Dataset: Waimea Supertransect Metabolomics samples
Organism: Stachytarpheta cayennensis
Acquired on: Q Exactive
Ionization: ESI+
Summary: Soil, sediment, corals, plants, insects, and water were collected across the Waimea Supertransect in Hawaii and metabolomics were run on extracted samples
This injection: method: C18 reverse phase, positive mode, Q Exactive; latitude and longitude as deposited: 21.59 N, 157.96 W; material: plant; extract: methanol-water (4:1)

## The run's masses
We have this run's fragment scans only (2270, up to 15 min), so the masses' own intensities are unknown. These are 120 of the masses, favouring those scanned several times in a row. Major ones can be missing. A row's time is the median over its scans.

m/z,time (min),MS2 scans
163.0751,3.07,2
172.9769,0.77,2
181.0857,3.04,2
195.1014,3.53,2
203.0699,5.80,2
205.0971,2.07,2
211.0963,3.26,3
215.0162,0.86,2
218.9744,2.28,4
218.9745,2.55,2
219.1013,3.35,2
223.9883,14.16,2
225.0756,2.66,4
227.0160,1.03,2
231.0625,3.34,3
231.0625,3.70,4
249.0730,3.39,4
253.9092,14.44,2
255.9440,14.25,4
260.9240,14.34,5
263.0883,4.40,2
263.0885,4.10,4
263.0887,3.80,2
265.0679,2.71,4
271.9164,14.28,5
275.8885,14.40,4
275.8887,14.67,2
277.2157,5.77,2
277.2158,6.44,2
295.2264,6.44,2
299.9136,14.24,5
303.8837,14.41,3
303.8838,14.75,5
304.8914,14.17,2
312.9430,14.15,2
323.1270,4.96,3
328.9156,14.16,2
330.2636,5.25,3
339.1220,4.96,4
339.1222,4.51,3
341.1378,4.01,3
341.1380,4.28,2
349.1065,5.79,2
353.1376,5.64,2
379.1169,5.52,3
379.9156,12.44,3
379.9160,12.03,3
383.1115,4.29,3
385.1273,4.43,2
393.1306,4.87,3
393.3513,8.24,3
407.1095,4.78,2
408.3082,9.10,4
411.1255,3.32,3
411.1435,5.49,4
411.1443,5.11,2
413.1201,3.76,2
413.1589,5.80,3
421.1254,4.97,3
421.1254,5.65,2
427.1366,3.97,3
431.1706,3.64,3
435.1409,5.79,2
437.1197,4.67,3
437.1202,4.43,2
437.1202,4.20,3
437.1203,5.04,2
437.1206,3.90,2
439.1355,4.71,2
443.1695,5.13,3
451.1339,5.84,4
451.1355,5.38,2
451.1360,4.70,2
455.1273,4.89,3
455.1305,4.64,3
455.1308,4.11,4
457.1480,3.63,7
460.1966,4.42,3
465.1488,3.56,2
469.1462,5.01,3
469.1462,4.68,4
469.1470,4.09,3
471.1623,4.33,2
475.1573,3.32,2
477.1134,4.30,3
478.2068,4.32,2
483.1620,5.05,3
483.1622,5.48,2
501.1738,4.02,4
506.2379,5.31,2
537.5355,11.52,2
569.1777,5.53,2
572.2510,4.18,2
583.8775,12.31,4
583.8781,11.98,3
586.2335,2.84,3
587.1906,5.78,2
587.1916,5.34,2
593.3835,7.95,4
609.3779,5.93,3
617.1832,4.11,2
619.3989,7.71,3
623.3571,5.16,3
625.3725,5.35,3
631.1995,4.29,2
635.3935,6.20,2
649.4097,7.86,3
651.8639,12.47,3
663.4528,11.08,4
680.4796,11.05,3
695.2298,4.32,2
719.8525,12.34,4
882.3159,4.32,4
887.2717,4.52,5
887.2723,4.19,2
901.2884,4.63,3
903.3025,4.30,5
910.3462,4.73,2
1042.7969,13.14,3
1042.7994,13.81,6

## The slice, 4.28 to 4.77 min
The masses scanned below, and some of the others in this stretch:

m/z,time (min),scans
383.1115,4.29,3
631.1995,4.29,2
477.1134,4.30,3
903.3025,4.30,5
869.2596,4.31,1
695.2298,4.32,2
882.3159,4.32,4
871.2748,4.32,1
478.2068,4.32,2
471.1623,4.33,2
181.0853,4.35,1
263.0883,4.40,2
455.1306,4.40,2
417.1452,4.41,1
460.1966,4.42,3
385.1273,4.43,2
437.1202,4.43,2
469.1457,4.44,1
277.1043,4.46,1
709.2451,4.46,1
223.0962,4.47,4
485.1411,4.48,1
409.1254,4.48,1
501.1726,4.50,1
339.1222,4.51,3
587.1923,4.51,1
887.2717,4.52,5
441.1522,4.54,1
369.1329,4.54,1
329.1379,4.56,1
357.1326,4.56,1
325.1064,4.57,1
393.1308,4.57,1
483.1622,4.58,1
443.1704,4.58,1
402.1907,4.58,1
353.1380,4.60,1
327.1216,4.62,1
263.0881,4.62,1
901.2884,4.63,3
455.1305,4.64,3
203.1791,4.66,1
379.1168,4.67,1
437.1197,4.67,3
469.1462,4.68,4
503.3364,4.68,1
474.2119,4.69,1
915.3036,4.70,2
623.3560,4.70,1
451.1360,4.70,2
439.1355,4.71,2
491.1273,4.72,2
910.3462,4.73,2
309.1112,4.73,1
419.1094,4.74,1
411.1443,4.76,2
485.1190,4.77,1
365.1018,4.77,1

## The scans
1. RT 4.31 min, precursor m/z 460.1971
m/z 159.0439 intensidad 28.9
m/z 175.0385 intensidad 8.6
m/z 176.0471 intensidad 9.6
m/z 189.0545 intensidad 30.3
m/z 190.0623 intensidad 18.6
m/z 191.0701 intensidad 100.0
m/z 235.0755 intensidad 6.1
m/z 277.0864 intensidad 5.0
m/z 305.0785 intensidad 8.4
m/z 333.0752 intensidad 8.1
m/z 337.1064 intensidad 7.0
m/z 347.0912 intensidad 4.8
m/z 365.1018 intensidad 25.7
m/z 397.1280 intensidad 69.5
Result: Ion C24H30NO8+, likely [M+NH4]+ of C24H26O8; structure open.
Peak formulas, by exact mass:
159.0439 = C10H7O2+
175.0385 = C10H7O3+
189.0545 = C11H9O3+
190.0623 = C11H10O3+•
191.0701 = C11H11O3+
235.0755 = C16H11O2+
347.0912 = C21H15O5+
365.1018 = C21H17O6+
397.1280 = C22H21O7+

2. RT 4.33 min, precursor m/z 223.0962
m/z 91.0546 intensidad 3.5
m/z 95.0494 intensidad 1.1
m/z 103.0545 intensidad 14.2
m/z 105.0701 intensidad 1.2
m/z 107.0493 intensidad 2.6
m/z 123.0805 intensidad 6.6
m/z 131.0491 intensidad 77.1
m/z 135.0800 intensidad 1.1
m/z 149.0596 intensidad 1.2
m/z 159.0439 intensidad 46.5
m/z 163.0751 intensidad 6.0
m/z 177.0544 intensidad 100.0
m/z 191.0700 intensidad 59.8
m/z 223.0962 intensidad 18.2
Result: Composition C12H15O4+; not identified further.
Peak formulas, by exact mass:
103.0545 = C8H7+ (loss of C4H8O4)
123.0805 = C8H11O+ (loss of C4H4O3)
131.0491 = C9H7O+ (loss of C3H8O3)
159.0439 = C10H7O2+
163.0751 = C10H11O2+ (loss of C2H4O2)
177.0544 = C10H9O3+ (loss of C2H6O)
191.0700 = C11H11O3+ (loss of CH4O)
223.0962 = C12H15O4+ precursor

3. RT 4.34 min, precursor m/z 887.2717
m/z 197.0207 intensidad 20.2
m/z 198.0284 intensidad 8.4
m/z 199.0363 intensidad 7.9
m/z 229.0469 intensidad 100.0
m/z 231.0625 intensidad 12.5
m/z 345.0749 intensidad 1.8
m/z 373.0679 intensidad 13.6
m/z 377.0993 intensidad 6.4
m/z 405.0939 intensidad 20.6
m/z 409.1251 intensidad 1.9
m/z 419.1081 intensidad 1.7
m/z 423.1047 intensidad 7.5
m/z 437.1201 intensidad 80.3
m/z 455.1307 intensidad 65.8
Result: Tentative composition C44H48NaO18+.
Peak formulas, by exact mass:
197.0207 = C10H6NaO3+
199.0363 = C10H8NaO3+
229.0469 = C11H10NaO4+
231.0625 = C11H12NaO4+
373.0679 = C20H14NaO6+
377.0993 = C20H18NaO6+
405.0939 = C21H18NaO7+
423.1047 = C21H20NaO8+
437.1201 = C22H22NaO8+
455.1307 = C22H24NaO9+

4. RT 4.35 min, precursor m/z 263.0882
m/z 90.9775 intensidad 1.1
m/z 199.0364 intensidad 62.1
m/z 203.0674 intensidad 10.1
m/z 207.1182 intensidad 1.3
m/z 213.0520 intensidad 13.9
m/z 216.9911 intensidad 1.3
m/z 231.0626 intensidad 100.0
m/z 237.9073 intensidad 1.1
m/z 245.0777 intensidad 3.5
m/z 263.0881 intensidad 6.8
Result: Mass differences fit CH4O to 231.0626, C2H4O2 to 203.0674. Ranked ion formulas (unconfirmed): C10H19N2O2S2+ 0.13.

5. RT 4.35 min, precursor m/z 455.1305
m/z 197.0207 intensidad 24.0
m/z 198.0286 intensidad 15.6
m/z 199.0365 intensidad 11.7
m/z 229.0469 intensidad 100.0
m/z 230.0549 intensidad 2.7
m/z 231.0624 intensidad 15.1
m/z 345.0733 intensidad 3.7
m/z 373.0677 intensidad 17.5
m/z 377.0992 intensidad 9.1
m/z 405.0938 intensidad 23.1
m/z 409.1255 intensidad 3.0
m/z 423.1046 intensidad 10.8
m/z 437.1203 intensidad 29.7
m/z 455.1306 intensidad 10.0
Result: Tentative composition C22H24NaO9+.
Peak formulas, by exact mass:
197.0207 = C10H6NaO3+
198.0286 = C10H7NaO3+•
199.0365 = C10H8NaO3+
229.0469 = C11H10NaO4+
231.0624 = C11H12NaO4+
377.0992 = C20H18NaO6+ (loss of C2H6O3)
423.1046 = C21H20NaO8+ (loss of CH4O)
437.1203 = C22H22NaO8+ (loss of H2O)
455.1306 = C22H24NaO9+ precursor

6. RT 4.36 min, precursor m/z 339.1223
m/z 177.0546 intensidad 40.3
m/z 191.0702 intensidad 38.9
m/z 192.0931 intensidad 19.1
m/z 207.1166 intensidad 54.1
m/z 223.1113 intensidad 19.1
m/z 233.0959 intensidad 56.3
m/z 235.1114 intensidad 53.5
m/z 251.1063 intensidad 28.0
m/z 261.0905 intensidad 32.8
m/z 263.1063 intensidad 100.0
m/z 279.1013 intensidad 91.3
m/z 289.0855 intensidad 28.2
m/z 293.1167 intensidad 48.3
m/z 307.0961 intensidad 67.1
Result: Composition C20H19O5+; not identified further.
Peak formulas, by exact mass:
177.0546 = C10H9O3+ (loss of C10H10O2)
191.0702 = C11H11O3+ (loss of C9H8O2)
192.0931 = C15H12+•
207.1166 = C16H15+ (loss of C4H4O5)
223.1113 = C16H15O+ (loss of C4H4O4)
233.0959 = C17H13O+ (loss of C3H6O4)
235.1114 = C17H15O+ (loss of C3H4O4)
251.1063 = C17H15O2+ (loss of C3H4O3)
261.0905 = C18H13O2+ (loss of C2H6O3)
263.1063 = C18H15O2+ (loss of C2H4O3)
279.1013 = C18H15O3+ (loss of C2H4O2)
289.0855 = C19H13O3+
293.1167 = C19H17O3+ (loss of CH2O2)
307.0961 = C19H15O4+ (loss of CH4O)

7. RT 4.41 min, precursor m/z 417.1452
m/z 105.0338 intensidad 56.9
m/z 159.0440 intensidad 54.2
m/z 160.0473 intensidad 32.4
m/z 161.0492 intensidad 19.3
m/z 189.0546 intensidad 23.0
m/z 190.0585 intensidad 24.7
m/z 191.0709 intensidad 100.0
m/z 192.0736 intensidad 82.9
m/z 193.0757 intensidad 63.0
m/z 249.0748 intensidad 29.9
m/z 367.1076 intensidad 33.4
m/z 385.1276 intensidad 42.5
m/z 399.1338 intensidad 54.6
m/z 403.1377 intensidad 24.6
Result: Tentative composition C22H23O8+. The selected precursor is its M+2 isotope peak.

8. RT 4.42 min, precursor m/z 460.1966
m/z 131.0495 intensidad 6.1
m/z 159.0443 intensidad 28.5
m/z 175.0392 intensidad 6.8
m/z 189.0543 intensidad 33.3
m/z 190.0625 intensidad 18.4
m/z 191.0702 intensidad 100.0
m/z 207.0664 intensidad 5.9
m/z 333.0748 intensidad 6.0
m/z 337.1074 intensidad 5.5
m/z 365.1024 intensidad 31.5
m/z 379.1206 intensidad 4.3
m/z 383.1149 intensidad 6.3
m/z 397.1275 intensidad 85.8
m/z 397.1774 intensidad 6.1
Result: Ion C24H30NO8+, likely [M+NH4]+ of C24H26O8; structure open.
Peak formulas, by exact mass:
131.0495 = C9H7O+
159.0443 = C10H7O2+
175.0392 = C10H7O3+
189.0543 = C11H9O3+
190.0625 = C11H10O3+•
191.0702 = C11H11O3+
207.0664 = C11H11O4+
365.1024 = C21H17O6+
397.1275 = C22H21O7+

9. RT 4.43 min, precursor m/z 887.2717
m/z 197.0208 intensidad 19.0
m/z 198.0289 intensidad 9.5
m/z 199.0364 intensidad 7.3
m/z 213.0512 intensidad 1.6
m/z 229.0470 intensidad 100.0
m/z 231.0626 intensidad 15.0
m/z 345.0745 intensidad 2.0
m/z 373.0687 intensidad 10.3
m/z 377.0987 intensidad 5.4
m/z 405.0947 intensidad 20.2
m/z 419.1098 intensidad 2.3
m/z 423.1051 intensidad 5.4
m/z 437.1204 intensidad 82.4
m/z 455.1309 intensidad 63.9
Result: Tentative composition C44H48NaO18+.
Peak formulas, by exact mass:
197.0208 = C10H6NaO3+
199.0364 = C10H8NaO3+
229.0470 = C11H10NaO4+
231.0626 = C11H12NaO4+
373.0687 = C20H14NaO6+
405.0947 = C21H18NaO7+
423.1051 = C21H20NaO8+
437.1204 = C22H22NaO8+
455.1309 = C22H24NaO9+

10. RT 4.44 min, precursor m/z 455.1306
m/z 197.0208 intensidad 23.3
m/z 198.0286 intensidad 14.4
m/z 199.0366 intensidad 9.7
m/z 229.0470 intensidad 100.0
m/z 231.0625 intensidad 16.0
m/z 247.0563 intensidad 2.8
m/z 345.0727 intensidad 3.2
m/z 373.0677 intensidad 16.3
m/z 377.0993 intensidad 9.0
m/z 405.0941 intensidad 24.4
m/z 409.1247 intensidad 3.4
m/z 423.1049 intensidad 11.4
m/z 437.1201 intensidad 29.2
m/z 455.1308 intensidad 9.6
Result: Tentative composition C22H24NaO9+.
Peak formulas, by exact mass:
197.0208 = C10H6NaO3+
198.0286 = C10H7NaO3+•
199.0366 = C10H8NaO3+
229.0470 = C11H10NaO4+
231.0625 = C11H12NaO4+
377.0993 = C20H18NaO6+ (loss of C2H6O3)
423.1049 = C21H20NaO8+ (loss of CH4O)
437.1201 = C22H22NaO8+ (loss of H2O)
455.1308 = C22H24NaO9+ precursor

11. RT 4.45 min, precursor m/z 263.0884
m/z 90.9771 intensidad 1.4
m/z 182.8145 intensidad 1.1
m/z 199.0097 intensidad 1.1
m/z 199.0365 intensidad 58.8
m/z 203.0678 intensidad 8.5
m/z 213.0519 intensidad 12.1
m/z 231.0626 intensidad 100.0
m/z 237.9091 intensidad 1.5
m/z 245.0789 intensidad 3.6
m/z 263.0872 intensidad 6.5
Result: Tentative composition C12H16NaO5+. This ion alone may not settle the call.
Peak formulas, by exact mass:
203.0678 = C10H12NaO3+ (loss of C2H4O2)
231.0626 = C11H12NaO4+ (loss of CH4O)
263.0872 = C12H16NaO5+ precursor

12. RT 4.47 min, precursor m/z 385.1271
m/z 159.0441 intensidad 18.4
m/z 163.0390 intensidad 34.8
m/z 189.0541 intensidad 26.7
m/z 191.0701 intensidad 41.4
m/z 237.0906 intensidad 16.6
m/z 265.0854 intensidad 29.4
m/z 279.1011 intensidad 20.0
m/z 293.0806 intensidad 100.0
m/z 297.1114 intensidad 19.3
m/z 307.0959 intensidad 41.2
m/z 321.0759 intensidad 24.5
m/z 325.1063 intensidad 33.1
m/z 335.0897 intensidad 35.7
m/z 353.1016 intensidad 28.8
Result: Composition C21H21O7+; not identified further. This scan alone may not settle the call.
Peak formulas, by exact mass:
159.0441 = C10H7O2+
163.0390 = C9H7O3+
189.0541 = C11H9O3+ (loss of C10H12O4)
191.0701 = C11H11O3+ (loss of C10H10O4)
237.0906 = C16H13O2+ (loss of C5H8O5)
265.0854 = C17H13O3+ (loss of C4H8O4)
279.1011 = C18H15O3+ (loss of C3H6O4)
293.0806 = C18H13O4+ (loss of C3H8O3)
307.0959 = C19H15O4+ (loss of C2H6O3)
321.0759 = C19H13O5+
353.1016 = C20H17O6+ (loss of CH4O)

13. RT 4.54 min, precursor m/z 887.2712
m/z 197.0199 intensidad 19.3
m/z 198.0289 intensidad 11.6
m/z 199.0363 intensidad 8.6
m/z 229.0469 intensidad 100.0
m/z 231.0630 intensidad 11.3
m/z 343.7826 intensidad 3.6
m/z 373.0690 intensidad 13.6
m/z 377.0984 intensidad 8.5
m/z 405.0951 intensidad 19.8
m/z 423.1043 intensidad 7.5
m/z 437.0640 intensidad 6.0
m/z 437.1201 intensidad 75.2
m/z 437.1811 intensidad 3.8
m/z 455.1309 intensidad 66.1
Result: Tentative composition C44H48NaO18+.
Peak formulas, by exact mass:
198.0289 = C10H7NaO3+•
199.0363 = C10H8NaO3+
229.0469 = C11H10NaO4+
231.0630 = C11H12NaO4+
373.0690 = C20H14NaO6+
405.0951 = C21H18NaO7+
423.1043 = C21H20NaO8+
437.0640 = C24H14NaO7+
437.1201 = C22H22NaO8+
455.1309 = C22H24NaO9+

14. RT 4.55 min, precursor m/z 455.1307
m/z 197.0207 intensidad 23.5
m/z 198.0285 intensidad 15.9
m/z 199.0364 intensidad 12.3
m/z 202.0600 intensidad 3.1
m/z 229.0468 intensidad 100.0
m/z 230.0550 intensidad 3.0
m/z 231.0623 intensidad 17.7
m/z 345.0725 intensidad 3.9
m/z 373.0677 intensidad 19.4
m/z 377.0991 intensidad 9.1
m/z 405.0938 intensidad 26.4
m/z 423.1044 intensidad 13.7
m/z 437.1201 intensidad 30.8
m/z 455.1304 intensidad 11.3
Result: Tentative composition C22H24NaO9+.
Peak formulas, by exact mass:
197.0207 = C10H6NaO3+
198.0285 = C10H7NaO3+•
199.0364 = C10H8NaO3+
229.0468 = C11H10NaO4+
231.0623 = C11H12NaO4+
377.0991 = C20H18NaO6+ (loss of C2H6O3)
423.1044 = C21H20NaO8+ (loss of CH4O)
437.1201 = C22H22NaO8+ (loss of H2O)
455.1304 = C22H24NaO9+ precursor

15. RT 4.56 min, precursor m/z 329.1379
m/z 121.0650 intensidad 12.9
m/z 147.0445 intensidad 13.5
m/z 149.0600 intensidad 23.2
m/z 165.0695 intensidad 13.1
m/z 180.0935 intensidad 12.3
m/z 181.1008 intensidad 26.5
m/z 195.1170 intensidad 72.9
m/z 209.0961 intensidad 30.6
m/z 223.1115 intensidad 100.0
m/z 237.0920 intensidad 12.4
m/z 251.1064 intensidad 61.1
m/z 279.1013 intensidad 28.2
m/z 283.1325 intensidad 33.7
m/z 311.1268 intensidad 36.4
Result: Composition C19H21O5+; not identified further.
Peak formulas, by exact mass:
121.0650 = C8H9O+
147.0445 = C9H7O2+ (loss of C10H14O3)
149.0600 = C9H9O2+ (loss of C10H12O3)
165.0695 = C13H9+ (loss of C6H12O5)
180.0935 = C14H12+•
181.1008 = C14H13+ (loss of C5H8O5)
195.1170 = C15H15+ (loss of C4H6O5)
209.0961 = C15H13O+ (loss of C4H8O4)
223.1115 = C16H15O+ (loss of C3H6O4)
237.0920 = C16H13O2+ (loss of C3H8O3)
251.1064 = C17H15O2+ (loss of C2H6O3)
279.1013 = C18H15O3+
283.1325 = C18H19O3+ (loss of CH2O2)

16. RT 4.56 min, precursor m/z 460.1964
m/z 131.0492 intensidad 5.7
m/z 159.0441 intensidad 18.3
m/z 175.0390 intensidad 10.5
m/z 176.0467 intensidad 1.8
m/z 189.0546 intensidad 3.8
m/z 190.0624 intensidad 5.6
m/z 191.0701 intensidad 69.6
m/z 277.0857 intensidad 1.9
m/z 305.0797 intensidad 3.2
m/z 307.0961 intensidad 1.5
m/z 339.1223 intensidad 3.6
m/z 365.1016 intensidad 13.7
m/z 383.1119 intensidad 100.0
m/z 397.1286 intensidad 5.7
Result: Tentative composition C24H30NO8+. This scan alone may not settle the call.
Peak formulas, by exact mass:
131.0492 = C9H7O+
159.0441 = C10H7O2+
175.0390 = C10H7O3+
191.0701 = C11H11O3+
365.1016 = C21H17O6+
383.1119 = C21H19O7+
397.1286 = C22H21O7+

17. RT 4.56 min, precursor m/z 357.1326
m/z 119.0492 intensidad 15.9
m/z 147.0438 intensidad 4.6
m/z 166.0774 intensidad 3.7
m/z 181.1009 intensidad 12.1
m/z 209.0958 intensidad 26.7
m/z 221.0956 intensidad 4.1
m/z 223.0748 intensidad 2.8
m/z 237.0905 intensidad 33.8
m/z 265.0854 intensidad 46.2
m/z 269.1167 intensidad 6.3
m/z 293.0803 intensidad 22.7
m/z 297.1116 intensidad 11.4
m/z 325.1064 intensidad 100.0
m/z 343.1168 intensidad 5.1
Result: Ion C20H21O6+, likely [M+H]+ of C20H20O6; structure open.
Peak formulas, by exact mass:
119.0492 = C8H7O+
147.0438 = C9H7O2+
181.1009 = C14H13+ (loss of C6H8O6)
209.0958 = C15H13O+ (loss of C5H8O5)
221.0956 = C16H13O+ (loss of C4H8O5)
237.0905 = C16H13O2+ (loss of C4H8O4)
265.0854 = C17H13O3+ (loss of C3H8O3)
269.1167 = C17H17O3+ (loss of C3H4O3)
293.0803 = C18H13O4+
297.1116 = C18H17O4+ (loss of C2H4O2)
325.1064 = C19H17O5+ (loss of CH4O)

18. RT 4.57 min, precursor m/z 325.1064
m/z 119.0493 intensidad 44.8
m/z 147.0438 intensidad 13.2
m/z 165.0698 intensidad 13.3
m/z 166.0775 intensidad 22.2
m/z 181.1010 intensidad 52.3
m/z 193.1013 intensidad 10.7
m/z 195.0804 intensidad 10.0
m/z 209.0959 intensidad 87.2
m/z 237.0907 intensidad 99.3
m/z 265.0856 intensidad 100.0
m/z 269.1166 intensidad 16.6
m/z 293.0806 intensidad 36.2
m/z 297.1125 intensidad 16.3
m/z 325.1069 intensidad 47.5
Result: Composition C19H17O5+; not identified further.
Peak formulas, by exact mass:
119.0493 = C8H7O+
147.0438 = C9H7O2+ (loss of C10H10O3)
165.0698 = C13H9+ (loss of C6H8O5)
166.0775 = C13H10+•
181.1010 = C14H13+ (loss of C5H4O5)
193.1013 = C15H13+ (loss of C4H4O5)
195.0804 = C14H11O+ (loss of C5H6O4)
209.0959 = C15H13O+ (loss of C4H4O4)
237.0907 = C16H13O2+ (loss of C3H4O3)
265.0856 = C17H13O3+ (loss of C2H4O2)
269.1166 = C17H17O3+ (loss of C2O2)
293.0806 = C18H13O4+ (loss of CH4O)
297.1125 = C18H17O4+ (loss of CO)
325.1069 = C19H17O5+ precursor

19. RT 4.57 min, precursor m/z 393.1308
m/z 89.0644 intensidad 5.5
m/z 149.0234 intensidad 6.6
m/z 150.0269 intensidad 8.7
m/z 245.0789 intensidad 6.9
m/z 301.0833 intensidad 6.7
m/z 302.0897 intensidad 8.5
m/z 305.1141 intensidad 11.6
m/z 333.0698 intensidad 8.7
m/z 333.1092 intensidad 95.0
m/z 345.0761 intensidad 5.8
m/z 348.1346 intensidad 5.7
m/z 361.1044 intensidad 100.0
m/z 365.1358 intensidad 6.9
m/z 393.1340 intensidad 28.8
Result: Tentative composition C21H22NaO6+.
Peak formulas, by exact mass:
149.0234 = C8H5O3+
245.0789 = C12H14NaO4+ (loss of C9H8O2)
301.0833 = C18H14NaO3+ (loss of C3H8O3)
333.1092 = C19H18NaO4+ (loss of C2H4O2)
361.1044 = C20H18NaO5+ (loss of CH4O)
365.1358 = C20H22NaO5+ (loss of CO)
393.1340 = C21H22NaO6+ precursor

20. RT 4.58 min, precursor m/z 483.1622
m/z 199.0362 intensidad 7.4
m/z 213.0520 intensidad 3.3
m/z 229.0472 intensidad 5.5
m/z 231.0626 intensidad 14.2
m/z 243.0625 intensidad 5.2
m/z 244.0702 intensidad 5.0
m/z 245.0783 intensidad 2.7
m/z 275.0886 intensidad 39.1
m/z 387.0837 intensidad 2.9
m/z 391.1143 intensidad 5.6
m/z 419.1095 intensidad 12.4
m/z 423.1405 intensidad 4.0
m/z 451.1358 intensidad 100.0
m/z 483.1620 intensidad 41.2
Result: Ion C24H28NaO9+, likely [M+Na]+ of C24H28O9; structure open.
Peak formulas, by exact mass:
199.0362 = C10H8NaO3+
229.0472 = C11H10NaO4+
231.0626 = C11H12NaO4+
243.0625 = C12H12NaO4+
275.0886 = C13H16NaO5+
451.1358 = C23H24NaO8+ (loss of CH4O)
483.1620 = C24H28NaO9+ precursor

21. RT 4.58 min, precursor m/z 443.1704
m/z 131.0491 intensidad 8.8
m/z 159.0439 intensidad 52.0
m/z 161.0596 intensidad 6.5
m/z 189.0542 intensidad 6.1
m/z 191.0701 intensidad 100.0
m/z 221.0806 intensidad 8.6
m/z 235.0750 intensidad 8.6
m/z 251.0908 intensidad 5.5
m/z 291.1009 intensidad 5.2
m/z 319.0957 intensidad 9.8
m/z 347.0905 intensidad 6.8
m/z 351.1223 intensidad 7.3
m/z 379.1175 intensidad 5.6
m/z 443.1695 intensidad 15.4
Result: Ranked ion formulas (unconfirmed): C25H23N4O4+ 0.30.

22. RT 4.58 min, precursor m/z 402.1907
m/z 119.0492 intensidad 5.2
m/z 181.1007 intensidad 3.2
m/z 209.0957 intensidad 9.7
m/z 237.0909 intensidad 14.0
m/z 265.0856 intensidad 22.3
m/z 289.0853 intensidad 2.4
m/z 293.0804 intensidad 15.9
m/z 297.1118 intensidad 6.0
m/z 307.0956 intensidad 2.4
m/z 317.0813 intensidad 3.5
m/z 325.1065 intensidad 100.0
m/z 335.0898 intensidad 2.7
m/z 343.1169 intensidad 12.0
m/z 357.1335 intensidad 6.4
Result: Tentative composition C22H28NO6+. This ion alone may not settle the call.
Peak formulas, by exact mass:
119.0492 = C8H7O+
209.0957 = C15H13O+ (loss of C7H15NO5)
237.0909 = C16H13O2+ (loss of C6H15NO4)
297.1118 = C18H17O4+ (loss of C4H11NO2)
325.1065 = C19H17O5+
343.1169 = C19H19O6+ (loss of C3H9N)
357.1335 = C20H21O6+ (loss of C2H7N)

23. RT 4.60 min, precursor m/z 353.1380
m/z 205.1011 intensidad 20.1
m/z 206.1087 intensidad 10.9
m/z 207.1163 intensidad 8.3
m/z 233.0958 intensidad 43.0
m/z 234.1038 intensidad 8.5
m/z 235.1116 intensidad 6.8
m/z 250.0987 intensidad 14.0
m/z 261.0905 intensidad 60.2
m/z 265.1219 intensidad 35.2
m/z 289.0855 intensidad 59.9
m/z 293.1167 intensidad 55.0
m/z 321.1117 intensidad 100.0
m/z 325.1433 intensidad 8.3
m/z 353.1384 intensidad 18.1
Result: Composition C21H21O5+; not identified further.
Peak formulas, by exact mass:
205.1011 = C16H13+ (loss of C5H8O5)
206.1087 = C16H14+•
207.1163 = C16H15+ (loss of C5H6O5)
233.0958 = C17H13O+ (loss of C4H8O4)
235.1116 = C17H15O+ (loss of C4H6O4)
250.0987 = C17H14O2+•
261.0905 = C18H13O2+ (loss of C3H8O3)
265.1219 = C18H17O2+ (loss of C3H4O3)
289.0855 = C19H13O3+
293.1167 = C19H17O3+ (loss of C2H4O2)
321.1117 = C20H17O4+ (loss of CH4O)
325.1433 = C20H21O4+ (loss of CO)
353.1384 = C21H21O5+ precursor

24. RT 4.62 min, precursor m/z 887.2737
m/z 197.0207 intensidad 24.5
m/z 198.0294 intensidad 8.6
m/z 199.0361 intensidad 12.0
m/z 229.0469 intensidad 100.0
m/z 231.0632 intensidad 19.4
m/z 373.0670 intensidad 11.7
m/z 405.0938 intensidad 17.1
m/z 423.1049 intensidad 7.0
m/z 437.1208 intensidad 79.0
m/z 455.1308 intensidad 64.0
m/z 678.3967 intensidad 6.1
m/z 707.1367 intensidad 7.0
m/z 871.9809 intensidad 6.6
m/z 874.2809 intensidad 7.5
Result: Tentative composition C44H48NaO18+.
Peak formulas, by exact mass:
197.0207 = C10H6NaO3+
199.0361 = C10H8NaO3+
229.0469 = C11H10NaO4+
231.0632 = C11H12NaO4+
405.0938 = C21H18NaO7+
423.1049 = C21H20NaO8+
437.1208 = C22H22NaO8+
455.1308 = C22H24NaO9+

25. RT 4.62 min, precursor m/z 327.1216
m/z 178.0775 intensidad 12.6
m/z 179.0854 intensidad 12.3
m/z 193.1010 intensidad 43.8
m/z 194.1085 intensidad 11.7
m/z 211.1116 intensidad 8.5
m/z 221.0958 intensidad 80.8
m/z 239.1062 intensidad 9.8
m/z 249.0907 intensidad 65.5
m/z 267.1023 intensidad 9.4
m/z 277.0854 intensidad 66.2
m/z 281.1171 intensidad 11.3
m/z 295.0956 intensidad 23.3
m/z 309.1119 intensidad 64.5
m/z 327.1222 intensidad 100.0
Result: Tentative composition C19H19O5+.
Peak formulas, by exact mass:
178.0775 = C14H10+•
179.0854 = C14H11+ (loss of C5H8O5)
193.1010 = C15H13+ (loss of C4H6O5)
194.1085 = C15H14+•
211.1116 = C15H15O+ (loss of C4H4O4)
221.0958 = C16H13O+ (loss of C3H6O4)
239.1062 = C16H15O2+ (loss of C3H4O3)
249.0907 = C17H13O2+ (loss of C2H6O3)
267.1023 = C17H15O3+ (loss of C2H4O2)
277.0854 = C18H13O3+
281.1171 = C18H17O3+ (loss of CH2O2)
309.1119 = C19H17O4+ (loss of H2O)
327.1222 = C19H19O5+ precursor

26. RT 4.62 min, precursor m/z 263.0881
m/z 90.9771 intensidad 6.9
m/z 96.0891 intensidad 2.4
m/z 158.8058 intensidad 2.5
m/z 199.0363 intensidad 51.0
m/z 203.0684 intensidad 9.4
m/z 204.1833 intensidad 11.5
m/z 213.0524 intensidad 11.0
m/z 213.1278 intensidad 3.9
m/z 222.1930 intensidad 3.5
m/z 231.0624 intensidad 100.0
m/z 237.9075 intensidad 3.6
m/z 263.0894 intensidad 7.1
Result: Mass differences fit CH4O to 231.0624. Ranked ion formulas (unconfirmed): C10H19N2O2S2+ 0.18.

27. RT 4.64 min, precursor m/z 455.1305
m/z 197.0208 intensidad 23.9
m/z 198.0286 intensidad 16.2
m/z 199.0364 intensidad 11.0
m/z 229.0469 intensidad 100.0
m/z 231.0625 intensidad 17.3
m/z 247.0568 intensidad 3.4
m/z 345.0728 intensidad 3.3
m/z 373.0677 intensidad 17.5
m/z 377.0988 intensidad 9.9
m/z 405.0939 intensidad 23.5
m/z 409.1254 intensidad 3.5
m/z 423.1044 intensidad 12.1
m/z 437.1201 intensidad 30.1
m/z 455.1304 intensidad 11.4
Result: Tentative composition C22H24NaO9+.
Peak formulas, by exact mass:
197.0208 = C10H6NaO3+
198.0286 = C10H7NaO3+•
199.0364 = C10H8NaO3+
229.0469 = C11H10NaO4+
231.0625 = C11H12NaO4+
377.0988 = C20H18NaO6+ (loss of C2H6O3)
423.1044 = C21H20NaO8+ (loss of CH4O)
437.1201 = C22H22NaO8+ (loss of H2O)
455.1304 = C22H24NaO9+ precursor

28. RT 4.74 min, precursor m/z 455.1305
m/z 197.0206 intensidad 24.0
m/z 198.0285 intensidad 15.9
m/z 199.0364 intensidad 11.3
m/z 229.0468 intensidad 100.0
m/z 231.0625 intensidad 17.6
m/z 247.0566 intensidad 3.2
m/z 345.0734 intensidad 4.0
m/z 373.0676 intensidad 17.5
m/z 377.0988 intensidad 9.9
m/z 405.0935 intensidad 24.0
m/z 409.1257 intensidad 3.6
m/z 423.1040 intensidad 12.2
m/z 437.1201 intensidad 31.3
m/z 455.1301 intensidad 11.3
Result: Tentative composition C22H24NaO9+.
Peak formulas, by exact mass:
197.0206 = C10H6NaO3+
198.0285 = C10H7NaO3+•
199.0364 = C10H8NaO3+
229.0468 = C11H10NaO4+
231.0625 = C11H12NaO4+
377.0988 = C20H18NaO6+ (loss of C2H6O3)
437.1201 = C22H22NaO8+ (loss of H2O)
455.1301 = C22H24NaO9+ precursor

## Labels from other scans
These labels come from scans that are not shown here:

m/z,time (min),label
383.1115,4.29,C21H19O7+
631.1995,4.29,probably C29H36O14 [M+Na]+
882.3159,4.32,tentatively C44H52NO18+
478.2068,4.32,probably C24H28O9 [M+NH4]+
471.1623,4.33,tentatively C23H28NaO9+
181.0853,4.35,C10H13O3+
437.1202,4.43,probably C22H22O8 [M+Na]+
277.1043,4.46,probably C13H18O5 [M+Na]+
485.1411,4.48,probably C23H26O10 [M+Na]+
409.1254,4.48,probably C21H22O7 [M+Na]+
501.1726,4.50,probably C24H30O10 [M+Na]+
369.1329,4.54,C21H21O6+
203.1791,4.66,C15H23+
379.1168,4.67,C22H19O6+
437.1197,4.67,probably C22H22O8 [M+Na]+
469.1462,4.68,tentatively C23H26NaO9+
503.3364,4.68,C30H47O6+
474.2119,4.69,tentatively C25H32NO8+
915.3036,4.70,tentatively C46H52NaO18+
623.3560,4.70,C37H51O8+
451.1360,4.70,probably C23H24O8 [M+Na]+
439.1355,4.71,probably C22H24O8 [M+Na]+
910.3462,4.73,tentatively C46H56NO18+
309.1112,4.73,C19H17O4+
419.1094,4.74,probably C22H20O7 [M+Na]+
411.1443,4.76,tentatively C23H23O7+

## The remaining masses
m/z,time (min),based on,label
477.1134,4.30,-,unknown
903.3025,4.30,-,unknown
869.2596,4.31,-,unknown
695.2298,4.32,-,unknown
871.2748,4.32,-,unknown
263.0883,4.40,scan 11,tentatively C12H16NaO5+
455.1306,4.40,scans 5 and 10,tentatively C22H24NaO9+
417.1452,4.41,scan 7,perhaps an isotope peak of C22H23O8+
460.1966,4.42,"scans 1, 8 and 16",probably C24H26O8 [M+NH4]+
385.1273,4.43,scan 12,probably C21H21O7+
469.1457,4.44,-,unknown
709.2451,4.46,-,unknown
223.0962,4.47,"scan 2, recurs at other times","C12H15O4+ (perhaps background, or a peak's tail)"
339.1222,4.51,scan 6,C20H19O5+
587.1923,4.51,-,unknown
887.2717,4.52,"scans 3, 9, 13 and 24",tentatively C44H48NaO18+
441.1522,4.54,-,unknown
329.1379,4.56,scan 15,C19H21O5+
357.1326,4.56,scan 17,probably C20H20O6 [M+H]+
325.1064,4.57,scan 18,C19H17O5+
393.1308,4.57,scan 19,tentatively C21H22NaO6+
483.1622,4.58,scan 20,probably C24H28O9 [M+Na]+
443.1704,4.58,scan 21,unknown
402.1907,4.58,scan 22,tentatively C22H28NO6+
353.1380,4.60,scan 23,C21H21O5+
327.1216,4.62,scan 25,tentatively C19H19O5+
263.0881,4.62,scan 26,unknown
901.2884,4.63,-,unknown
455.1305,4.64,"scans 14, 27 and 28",tentatively C22H24NaO9+
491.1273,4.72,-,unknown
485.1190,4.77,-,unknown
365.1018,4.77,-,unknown